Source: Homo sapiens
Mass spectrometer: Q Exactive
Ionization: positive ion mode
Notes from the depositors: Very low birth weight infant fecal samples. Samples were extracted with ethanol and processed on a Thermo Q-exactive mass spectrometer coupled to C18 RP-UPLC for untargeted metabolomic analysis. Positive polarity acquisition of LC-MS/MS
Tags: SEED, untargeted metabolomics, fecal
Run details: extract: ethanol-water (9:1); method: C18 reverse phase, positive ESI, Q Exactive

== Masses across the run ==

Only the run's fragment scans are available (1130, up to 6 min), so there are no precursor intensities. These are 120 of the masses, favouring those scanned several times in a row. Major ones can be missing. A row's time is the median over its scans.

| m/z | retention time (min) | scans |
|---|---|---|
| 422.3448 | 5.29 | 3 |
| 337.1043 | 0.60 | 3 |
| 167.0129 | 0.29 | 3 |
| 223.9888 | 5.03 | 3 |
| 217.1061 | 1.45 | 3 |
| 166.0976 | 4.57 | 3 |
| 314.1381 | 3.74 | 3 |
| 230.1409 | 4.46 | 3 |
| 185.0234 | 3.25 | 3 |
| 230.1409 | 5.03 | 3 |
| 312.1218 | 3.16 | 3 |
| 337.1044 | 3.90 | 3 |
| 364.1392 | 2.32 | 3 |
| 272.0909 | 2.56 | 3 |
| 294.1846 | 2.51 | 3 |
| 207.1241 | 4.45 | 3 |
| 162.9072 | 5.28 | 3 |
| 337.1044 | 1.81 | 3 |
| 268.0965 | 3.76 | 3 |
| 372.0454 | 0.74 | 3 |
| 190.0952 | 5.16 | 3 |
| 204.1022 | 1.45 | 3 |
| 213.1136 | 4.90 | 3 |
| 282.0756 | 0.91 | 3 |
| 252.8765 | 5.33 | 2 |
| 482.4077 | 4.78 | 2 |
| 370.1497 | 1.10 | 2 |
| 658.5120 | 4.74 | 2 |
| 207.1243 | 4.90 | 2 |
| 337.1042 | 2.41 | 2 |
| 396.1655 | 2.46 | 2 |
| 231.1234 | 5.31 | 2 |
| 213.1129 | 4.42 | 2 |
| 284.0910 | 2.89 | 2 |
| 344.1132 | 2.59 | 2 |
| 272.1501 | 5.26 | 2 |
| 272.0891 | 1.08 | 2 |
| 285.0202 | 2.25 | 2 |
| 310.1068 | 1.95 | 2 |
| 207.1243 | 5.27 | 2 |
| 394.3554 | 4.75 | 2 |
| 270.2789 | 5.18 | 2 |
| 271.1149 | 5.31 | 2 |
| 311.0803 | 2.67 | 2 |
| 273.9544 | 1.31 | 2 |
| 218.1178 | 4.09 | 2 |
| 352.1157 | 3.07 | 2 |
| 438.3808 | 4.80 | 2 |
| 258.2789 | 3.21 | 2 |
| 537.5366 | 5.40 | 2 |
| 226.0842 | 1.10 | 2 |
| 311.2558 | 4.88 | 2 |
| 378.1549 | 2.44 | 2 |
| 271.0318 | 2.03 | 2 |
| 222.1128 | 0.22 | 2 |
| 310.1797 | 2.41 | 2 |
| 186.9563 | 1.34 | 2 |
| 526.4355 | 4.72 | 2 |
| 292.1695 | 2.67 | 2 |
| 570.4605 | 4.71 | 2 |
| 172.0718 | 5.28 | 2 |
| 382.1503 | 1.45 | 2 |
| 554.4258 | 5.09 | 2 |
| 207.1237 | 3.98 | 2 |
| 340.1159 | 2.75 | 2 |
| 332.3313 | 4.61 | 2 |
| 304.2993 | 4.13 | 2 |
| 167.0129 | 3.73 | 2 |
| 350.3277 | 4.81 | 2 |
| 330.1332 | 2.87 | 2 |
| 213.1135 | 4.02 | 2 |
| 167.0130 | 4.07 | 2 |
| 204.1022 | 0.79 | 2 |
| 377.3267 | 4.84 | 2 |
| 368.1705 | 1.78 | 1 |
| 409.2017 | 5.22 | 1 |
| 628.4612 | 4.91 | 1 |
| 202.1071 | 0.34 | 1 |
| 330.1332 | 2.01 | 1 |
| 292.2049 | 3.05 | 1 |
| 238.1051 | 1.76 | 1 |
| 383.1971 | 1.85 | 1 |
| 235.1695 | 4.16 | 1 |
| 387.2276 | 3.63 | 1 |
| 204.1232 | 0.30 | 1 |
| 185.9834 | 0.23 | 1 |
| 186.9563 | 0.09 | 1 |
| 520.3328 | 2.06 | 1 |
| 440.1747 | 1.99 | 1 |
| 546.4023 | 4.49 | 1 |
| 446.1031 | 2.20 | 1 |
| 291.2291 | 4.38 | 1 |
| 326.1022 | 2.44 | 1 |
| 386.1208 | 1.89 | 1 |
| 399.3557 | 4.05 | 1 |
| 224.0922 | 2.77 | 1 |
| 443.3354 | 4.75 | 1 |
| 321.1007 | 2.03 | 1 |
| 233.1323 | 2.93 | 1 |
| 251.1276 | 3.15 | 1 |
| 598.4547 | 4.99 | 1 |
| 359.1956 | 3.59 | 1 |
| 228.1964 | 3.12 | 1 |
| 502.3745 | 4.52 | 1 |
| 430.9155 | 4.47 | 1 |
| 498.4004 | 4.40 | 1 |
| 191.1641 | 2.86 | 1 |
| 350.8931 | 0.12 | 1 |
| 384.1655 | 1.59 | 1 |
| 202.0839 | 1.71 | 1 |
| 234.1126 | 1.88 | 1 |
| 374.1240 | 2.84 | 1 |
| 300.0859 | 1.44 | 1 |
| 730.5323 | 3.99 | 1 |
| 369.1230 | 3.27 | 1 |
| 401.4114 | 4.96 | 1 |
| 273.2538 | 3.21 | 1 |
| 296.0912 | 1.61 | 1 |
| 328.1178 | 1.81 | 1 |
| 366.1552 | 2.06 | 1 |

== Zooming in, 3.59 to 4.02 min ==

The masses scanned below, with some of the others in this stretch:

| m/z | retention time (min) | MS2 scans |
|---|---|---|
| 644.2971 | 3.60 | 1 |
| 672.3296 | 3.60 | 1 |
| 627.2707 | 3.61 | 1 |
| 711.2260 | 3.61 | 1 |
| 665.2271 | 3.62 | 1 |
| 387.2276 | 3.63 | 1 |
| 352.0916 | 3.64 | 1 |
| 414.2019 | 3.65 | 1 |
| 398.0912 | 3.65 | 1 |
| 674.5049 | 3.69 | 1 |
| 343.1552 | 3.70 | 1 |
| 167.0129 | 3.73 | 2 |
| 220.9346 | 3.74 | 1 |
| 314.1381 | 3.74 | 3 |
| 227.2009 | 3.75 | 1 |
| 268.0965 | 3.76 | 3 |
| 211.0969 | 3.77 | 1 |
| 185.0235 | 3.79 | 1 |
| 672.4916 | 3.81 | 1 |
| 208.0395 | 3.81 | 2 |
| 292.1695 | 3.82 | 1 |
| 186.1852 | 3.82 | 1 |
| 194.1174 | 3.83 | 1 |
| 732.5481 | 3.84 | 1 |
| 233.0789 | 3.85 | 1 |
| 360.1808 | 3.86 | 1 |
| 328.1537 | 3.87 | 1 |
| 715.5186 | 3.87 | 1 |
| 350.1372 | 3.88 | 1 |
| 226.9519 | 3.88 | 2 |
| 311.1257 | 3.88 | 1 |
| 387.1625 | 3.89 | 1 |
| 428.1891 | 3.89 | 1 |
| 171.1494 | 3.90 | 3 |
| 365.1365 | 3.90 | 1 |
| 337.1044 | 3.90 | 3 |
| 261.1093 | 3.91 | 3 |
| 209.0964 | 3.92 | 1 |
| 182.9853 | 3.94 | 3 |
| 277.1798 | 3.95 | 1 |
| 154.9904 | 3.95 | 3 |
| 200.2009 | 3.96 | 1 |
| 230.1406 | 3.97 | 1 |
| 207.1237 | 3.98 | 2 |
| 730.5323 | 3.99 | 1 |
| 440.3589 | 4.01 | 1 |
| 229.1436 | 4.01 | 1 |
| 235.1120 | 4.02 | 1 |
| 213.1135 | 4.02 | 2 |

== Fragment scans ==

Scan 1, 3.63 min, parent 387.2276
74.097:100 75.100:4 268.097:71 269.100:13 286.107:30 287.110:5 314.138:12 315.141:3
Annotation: C22H31N2O4+; most likely C22H30N2O4 as [M+H]+. No structure assigned.
Assigned peaks:
  74.097 = C4H12N+
  286.107 = C16H16NO4+ (loss of C6H15N)
  314.138 = C18H20NO4+ (loss of C4H11N)

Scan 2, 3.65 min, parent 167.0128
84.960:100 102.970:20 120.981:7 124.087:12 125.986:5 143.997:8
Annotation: Reads as inorganic or metal-containing ion.

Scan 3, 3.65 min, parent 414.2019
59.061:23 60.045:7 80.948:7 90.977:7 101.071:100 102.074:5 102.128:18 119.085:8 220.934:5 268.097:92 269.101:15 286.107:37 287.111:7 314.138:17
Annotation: Small ions: 102.128 C6H16N+, 101.071 C4H9N2O+, 60.045 C2H6NO+, 59.061 C2H7N2+. Formula candidates: C22H28N3O5+ 0.27. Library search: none.

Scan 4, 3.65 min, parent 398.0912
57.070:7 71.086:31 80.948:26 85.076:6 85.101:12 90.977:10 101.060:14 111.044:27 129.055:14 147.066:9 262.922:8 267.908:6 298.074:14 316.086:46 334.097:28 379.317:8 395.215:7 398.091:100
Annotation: Small ions: 85.101 C6H13+, 85.076 C4H9N2+, 71.086 C5H11+, 57.070 C4H9+. Formula candidates: C17H20NO8S+ 0.16. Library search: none.

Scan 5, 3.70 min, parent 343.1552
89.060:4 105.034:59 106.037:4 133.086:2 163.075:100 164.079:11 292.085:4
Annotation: [M+H]+ of C20H22O5; best candidate, uncertain: Di(propylene glycol) dibenzoate, CC(COCC(C)OC(=O)c1ccccc1)OC(=O)c1ccccc1. Class: Benzene and substituted derivatives.
Assigned peaks:
  105.034 = C7H5O+
  163.075 = C10H11O2+ (loss of C10H12O3)
Chance of each structure for C20H22O5 [M+H]+:
  Di(propylene glycol) dibenzoate, CC(COCC(C)OC(=O)c1ccccc1)OC(=O)c1ccccc1 (61%)
  2-(2-benzoyloxypropoxy)propyl benzoate, CC(COC(=O)c1ccccc1)OCC(C)OC(=O)c1ccccc1 (11%)
  3-(3-benzoyloxypropoxy)propyl benzoate, O=C(OCCCOCCCOC(=O)c1ccccc1)c1ccccc1 (10%)
  2-(1-benzoyloxypropan-2-yloxy)propyl benzoate, CC(COC(=O)c1ccccc1)OC(C)COC(=O)c1ccccc1 (9%)
  not listed (9%)

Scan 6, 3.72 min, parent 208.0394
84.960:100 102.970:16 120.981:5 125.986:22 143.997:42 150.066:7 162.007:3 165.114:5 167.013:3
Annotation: Likely calcium adduct ion: CaC7H10N3O2+.

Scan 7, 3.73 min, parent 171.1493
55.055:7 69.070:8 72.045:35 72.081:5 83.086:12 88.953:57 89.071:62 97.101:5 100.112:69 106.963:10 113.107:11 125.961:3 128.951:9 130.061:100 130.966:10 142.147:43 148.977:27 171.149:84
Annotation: C9H19N2O+; most likely C9H18N2O as [M+H]+. No structure assigned.
Assigned peaks:
  55.055 = C4H7+ (loss of C5H12N2O)
  69.070 = C5H9+ (loss of C4H10N2O)
  72.045 = C3H6NO+ (loss of C6H13N)
  72.081 = C4H10N+ (loss of C5H9NO)
  83.086 = C6H11+ (loss of C3H8N2O)
  89.071 = C3H9N2O+ (loss of C6H10)
  97.101 = C7H13+ (loss of C2H6N2O)
  100.112 = C6H14N+ (loss of C3H5NO)
  113.107 = C6H13N2+ (loss of C3H6O)
  171.149 = C9H19N2O+ precursor

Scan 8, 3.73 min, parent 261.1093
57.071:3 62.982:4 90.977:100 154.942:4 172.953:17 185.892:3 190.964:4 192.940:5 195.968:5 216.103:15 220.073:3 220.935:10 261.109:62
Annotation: Ion formula C13H18NaO4+; adduct and structure open. Another ion of the same compound would help confirm this. Some main peaks are unassigned, so the spectrum may be mixed.

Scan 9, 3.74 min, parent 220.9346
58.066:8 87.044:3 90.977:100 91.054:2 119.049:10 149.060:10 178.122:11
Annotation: Reads as inorganic or metal-containing ion. A better scan would help confirm this.

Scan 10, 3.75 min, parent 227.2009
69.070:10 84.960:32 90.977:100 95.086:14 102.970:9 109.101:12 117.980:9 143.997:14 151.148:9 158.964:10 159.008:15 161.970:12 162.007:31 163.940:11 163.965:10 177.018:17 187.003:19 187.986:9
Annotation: C14H27O2+; most likely C14H26O2 as [M+H]+. No structure assigned. Some main peaks are unassigned, so the spectrum may be mixed.

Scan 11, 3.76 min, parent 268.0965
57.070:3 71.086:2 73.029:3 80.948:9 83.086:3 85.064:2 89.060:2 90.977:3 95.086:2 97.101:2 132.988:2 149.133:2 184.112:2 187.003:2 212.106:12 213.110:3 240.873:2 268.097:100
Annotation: Best ion formula, uncertain: C16H14NO3+.

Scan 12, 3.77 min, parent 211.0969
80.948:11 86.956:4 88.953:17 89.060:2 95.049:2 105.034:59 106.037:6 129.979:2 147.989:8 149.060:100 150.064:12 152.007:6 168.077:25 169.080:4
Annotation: Likely 2-(2-Hydroxyethoxy)ethyl benzoate, O=C(OCCOCCO)c1ccccc1 (C11H14O4, [M+H]+). Class: Benzene and substituted derivatives.
Assigned peaks:
  105.034 = C7H5O+ benzoyl
  149.060 = C9H9O2+ (loss of C2H6O2)
Chance of each structure for C11H14O4 [M+H]+:
  2-(2-Hydroxyethoxy)ethyl benzoate, O=C(OCCOCCO)c1ccccc1 (73%)
  not listed (27%)

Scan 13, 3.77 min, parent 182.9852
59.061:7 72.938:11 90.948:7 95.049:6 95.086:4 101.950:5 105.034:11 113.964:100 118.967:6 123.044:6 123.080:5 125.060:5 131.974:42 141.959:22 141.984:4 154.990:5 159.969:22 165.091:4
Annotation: Reads as inorganic or metal-containing ion.

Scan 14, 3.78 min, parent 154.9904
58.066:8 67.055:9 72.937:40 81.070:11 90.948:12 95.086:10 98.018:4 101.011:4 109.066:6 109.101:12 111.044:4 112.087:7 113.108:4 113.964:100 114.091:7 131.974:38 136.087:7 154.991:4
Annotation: Likely iron adduct ion: FeC4H7N2O+.

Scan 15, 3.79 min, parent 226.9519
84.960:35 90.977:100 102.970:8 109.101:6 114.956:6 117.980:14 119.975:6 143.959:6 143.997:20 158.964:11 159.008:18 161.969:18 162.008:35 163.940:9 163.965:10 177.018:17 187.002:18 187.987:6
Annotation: Reads as salt cluster ion.

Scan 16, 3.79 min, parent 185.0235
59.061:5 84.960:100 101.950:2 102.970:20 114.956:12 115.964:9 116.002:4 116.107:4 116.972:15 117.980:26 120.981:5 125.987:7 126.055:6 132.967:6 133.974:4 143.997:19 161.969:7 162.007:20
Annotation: Reads as inorganic or metal-containing ion.

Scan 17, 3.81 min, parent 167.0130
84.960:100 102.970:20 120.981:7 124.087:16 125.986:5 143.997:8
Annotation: Reads as inorganic or metal-containing ion.

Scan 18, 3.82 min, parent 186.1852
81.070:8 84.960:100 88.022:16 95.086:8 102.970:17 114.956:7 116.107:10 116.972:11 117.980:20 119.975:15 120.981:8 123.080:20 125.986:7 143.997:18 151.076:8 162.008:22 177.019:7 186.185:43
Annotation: Best ion formula, uncertain: C11H24NO+. Some main peaks are unassigned, so the spectrum may be mixed.

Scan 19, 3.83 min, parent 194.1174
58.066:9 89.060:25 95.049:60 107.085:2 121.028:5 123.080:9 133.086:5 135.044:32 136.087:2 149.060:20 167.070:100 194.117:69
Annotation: Ion formula C11H16NO2+; adduct and structure open.
Assigned peaks:
  58.066 = C3H8N+ (loss of C8H8O2)
  95.049 = C6H7O+ (loss of C5H9NO)
  121.028 = C7H5O2+ (loss of C4H11N)
  123.080 = C8H11O+ (loss of C3H5NO)
  135.044 = C8H7O2+ (loss of C3H9N)
  149.060 = C9H9O2+ (loss of C2H7N)
  194.117 = C11H16NO2+ precursor

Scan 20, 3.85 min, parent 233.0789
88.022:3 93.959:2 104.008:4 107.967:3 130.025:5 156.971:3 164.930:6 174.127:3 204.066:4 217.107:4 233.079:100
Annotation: Best ion formula, uncertain: C11H14NaO4+. A better scan would help confirm this.

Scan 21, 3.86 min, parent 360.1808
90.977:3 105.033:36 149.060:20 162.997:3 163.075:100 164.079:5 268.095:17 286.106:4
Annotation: [M+NH4]+ of C20H22O5; best candidate, uncertain: Di(propylene glycol) dibenzoate, CC(COCC(C)OC(=O)c1ccccc1)OC(=O)c1ccccc1. Class: Benzene and substituted derivatives.
Assigned peaks:
  105.033 = C7H5O+
  149.060 = C9H9O2+
  163.075 = C10H11O2+ (loss of C10H15NO3)
Chance of each structure for C20H22O5 [M+NH4]+:
  Di(propylene glycol) dibenzoate, CC(COCC(C)OC(=O)c1ccccc1)OC(=O)c1ccccc1 (61%)
  2-(2-benzoyloxypropoxy)propyl benzoate, CC(COC(=O)c1ccccc1)OCC(C)OC(=O)c1ccccc1 (14%)
  2-(1-benzoyloxypropan-2-yloxy)propyl benzoate, CC(COC(=O)c1ccccc1)OC(C)COC(=O)c1ccccc1 (6%)
  3-(3-benzoyloxypropoxy)propyl benzoate, O=C(OCCCOCCCOC(=O)c1ccccc1)c1ccccc1 (4%)
  not listed (15%)

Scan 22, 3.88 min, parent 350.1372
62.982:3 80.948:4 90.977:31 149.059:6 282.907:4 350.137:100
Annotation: Ion formula C19H21NNaO4+; adduct and structure open. Another ion of the same compound would help confirm this.

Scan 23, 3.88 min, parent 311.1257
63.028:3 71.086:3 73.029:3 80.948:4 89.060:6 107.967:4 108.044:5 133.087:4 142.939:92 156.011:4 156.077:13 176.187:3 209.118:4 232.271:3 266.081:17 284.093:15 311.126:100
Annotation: Best ion formula, uncertain: C19H19O4+. Another ion of the same compound would help confirm this.

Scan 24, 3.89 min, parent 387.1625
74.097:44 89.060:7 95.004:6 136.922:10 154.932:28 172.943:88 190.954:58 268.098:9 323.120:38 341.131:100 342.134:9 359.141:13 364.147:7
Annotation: Small ions: 89.060 C4H9O2+, 74.097 C4H12N+. No confident formula. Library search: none.

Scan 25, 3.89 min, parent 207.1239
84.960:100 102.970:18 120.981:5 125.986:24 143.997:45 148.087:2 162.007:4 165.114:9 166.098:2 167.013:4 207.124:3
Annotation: Best ion formula, uncertain: C10H15N4O+. The call may need more than this one scan. Some main peaks are unassigned, so the spectrum may be mixed.

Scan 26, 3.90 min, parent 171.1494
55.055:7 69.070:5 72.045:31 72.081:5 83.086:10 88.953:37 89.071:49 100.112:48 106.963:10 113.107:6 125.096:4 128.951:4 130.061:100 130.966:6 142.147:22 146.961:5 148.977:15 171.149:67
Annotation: C9H19N2O+; most likely C9H18N2O as [M+H]+. No structure assigned.

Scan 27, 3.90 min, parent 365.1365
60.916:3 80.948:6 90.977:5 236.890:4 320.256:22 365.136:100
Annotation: Best ion formula, uncertain: C20H22NaO5+. Another ion of the same compound would help confirm this.

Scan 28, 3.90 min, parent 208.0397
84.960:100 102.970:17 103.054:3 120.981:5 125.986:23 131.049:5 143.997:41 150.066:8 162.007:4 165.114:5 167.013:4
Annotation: Likely calcium adduct ion: CaC7H10N3O2+.

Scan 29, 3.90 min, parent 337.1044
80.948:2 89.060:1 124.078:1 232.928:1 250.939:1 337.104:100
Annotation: Ion formula C18H18NaO5+; adduct and structure open. Another ion of the same compound would help confirm this.

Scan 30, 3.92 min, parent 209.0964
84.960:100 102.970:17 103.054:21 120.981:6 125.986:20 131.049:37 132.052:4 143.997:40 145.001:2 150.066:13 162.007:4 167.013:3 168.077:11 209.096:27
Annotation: Likely calcium adduct ion: CaC9H17N2O+.

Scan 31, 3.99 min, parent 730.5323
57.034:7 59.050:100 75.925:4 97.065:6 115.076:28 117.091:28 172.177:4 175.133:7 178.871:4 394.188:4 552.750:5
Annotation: Best ion formula, uncertain: C36H76NO13+.
Assigned peaks:
  57.034 = C3H5O+
  59.050 = C3H7O+
  97.065 = C6H9O+
  115.076 = C6H11O2+
  117.091 = C6H13O2+
  175.133 = C9H19O3+
Chance of each structure for C36H72O13 [M+NH4]+:
  CC(O)COC(C)COC(C)COC(C)COC(C)COC(C)COC(C)COC(C)COC(C)COC(C)COC(C)COCC1CO1 (in silico) (12%)
  not listed (88%)

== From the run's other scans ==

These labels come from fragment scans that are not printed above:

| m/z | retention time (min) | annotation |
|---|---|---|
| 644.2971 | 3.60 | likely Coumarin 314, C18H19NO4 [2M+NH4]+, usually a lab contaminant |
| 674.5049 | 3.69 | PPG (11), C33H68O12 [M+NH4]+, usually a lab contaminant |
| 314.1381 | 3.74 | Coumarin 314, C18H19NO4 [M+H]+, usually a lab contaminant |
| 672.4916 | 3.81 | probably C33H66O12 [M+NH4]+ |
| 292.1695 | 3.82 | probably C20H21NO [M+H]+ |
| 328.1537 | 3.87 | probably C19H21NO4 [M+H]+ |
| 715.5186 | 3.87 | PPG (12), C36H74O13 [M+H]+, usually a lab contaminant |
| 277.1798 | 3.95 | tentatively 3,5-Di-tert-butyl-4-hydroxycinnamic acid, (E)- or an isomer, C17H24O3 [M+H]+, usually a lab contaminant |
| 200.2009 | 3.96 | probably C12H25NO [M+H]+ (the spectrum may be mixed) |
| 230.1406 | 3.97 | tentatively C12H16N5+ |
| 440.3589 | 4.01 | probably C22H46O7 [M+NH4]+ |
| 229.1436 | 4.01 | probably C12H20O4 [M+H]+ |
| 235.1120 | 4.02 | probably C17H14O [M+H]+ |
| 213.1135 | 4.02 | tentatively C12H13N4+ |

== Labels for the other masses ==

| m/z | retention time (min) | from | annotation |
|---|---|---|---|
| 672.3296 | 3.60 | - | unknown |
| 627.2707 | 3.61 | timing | probably [2M+H]+ of the molecule that gives 644.2971 (likely Coumarin 314), usually a lab contaminant |
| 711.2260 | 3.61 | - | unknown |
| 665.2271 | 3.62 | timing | probably [2M+K]+ of the molecule that gives 644.2971 (likely Coumarin 314), usually a lab contaminant |
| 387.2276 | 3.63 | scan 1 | probably C22H30N2O4 [M+H]+ |
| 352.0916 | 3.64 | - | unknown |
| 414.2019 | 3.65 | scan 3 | unknown |
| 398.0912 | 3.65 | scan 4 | unknown |
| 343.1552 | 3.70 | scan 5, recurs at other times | tentatively Di(propylene glycol) dibenzoate, C20H22O5 [M+H]+, usually a lab contaminant (perhaps background, or a peak's tail) |
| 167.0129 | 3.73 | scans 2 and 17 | probably an inorganic or metal-containing ion |
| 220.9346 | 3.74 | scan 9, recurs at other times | probably an inorganic or metal-containing ion (perhaps background, or a peak's tail) |
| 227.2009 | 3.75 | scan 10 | probably C14H26O2 [M+H]+ (the spectrum may be mixed) |
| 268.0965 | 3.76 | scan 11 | tentatively C16H14NO3+ |
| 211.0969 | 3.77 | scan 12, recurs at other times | likely 2-(2-Hydroxyethoxy)ethyl benzoate, C11H14O4 [M+H]+, usually a lab contaminant (perhaps background, or a peak's tail) |
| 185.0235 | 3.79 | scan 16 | probably an inorganic or metal-containing ion |
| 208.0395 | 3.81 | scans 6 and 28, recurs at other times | probably a calcium adduct ion (perhaps background, or a peak's tail) |
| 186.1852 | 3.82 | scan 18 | tentatively C11H24NO+ (the spectrum may be mixed) |
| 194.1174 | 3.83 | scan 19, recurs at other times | C11H16NO2+ (perhaps background, or a peak's tail) |
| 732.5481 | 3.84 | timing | probably [M+NH4]+ of the molecule that gives 715.5186 (PPG (12)), usually a lab contaminant |
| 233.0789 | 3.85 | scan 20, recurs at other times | tentatively C11H14NaO4+ (perhaps background, or a peak's tail) |
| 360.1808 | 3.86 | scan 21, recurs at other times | tentatively Di(propylene glycol) dibenzoate, C20H22O5 [M+NH4]+, usually a lab contaminant (perhaps background, or a peak's tail) |
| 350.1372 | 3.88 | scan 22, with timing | probably [M+Na]+ of the molecule that gives 328.1537 (C19H21NO4) |
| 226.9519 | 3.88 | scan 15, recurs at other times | probably a salt cluster ion (perhaps background, or a peak's tail) |
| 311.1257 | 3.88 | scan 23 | tentatively C19H19O4+ |
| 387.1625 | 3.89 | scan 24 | unknown |
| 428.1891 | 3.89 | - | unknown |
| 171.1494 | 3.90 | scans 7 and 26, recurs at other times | probably C9H18N2O [M+H]+ (perhaps background, or a peak's tail) |
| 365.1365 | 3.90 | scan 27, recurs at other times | tentatively C20H22NaO5+ (perhaps background, or a peak's tail) |
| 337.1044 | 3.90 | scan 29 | probably C18H18NaO5+ |
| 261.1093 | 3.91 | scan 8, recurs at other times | probably C13H18NaO4+ (the spectrum may be mixed) (perhaps background, or a peak's tail) |
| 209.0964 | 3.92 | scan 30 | probably a calcium adduct ion |
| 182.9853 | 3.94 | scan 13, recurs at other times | probably an inorganic or metal-containing ion (perhaps background, or a peak's tail) |
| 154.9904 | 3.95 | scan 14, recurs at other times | probably an iron adduct ion (perhaps background, or a peak's tail) |
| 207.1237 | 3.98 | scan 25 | tentatively C10H15N4O+ (the spectrum may be mixed) |
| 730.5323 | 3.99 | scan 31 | tentatively C36H76NO13+ |

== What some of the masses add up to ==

- At 3.60 min, 3 masses probably come from one molecule, likely Coumarin 314 (C18H19NO4), usually a lab contaminant: 644.2971 [2M+NH4]+, 627.2707 [2M+H]+ and 665.2271 [2M+K]+.
- At 3.87 min, 2 masses probably come from one molecule, C19H21NO4: 328.1537 [M+H]+ and 350.1372 [M+Na]+.
- At 3.87 min, 2 masses probably come from one molecule, PPG (12) (C36H74O13), usually a lab contaminant: 715.5186 [M+H]+ and 732.5481 [M+NH4]+.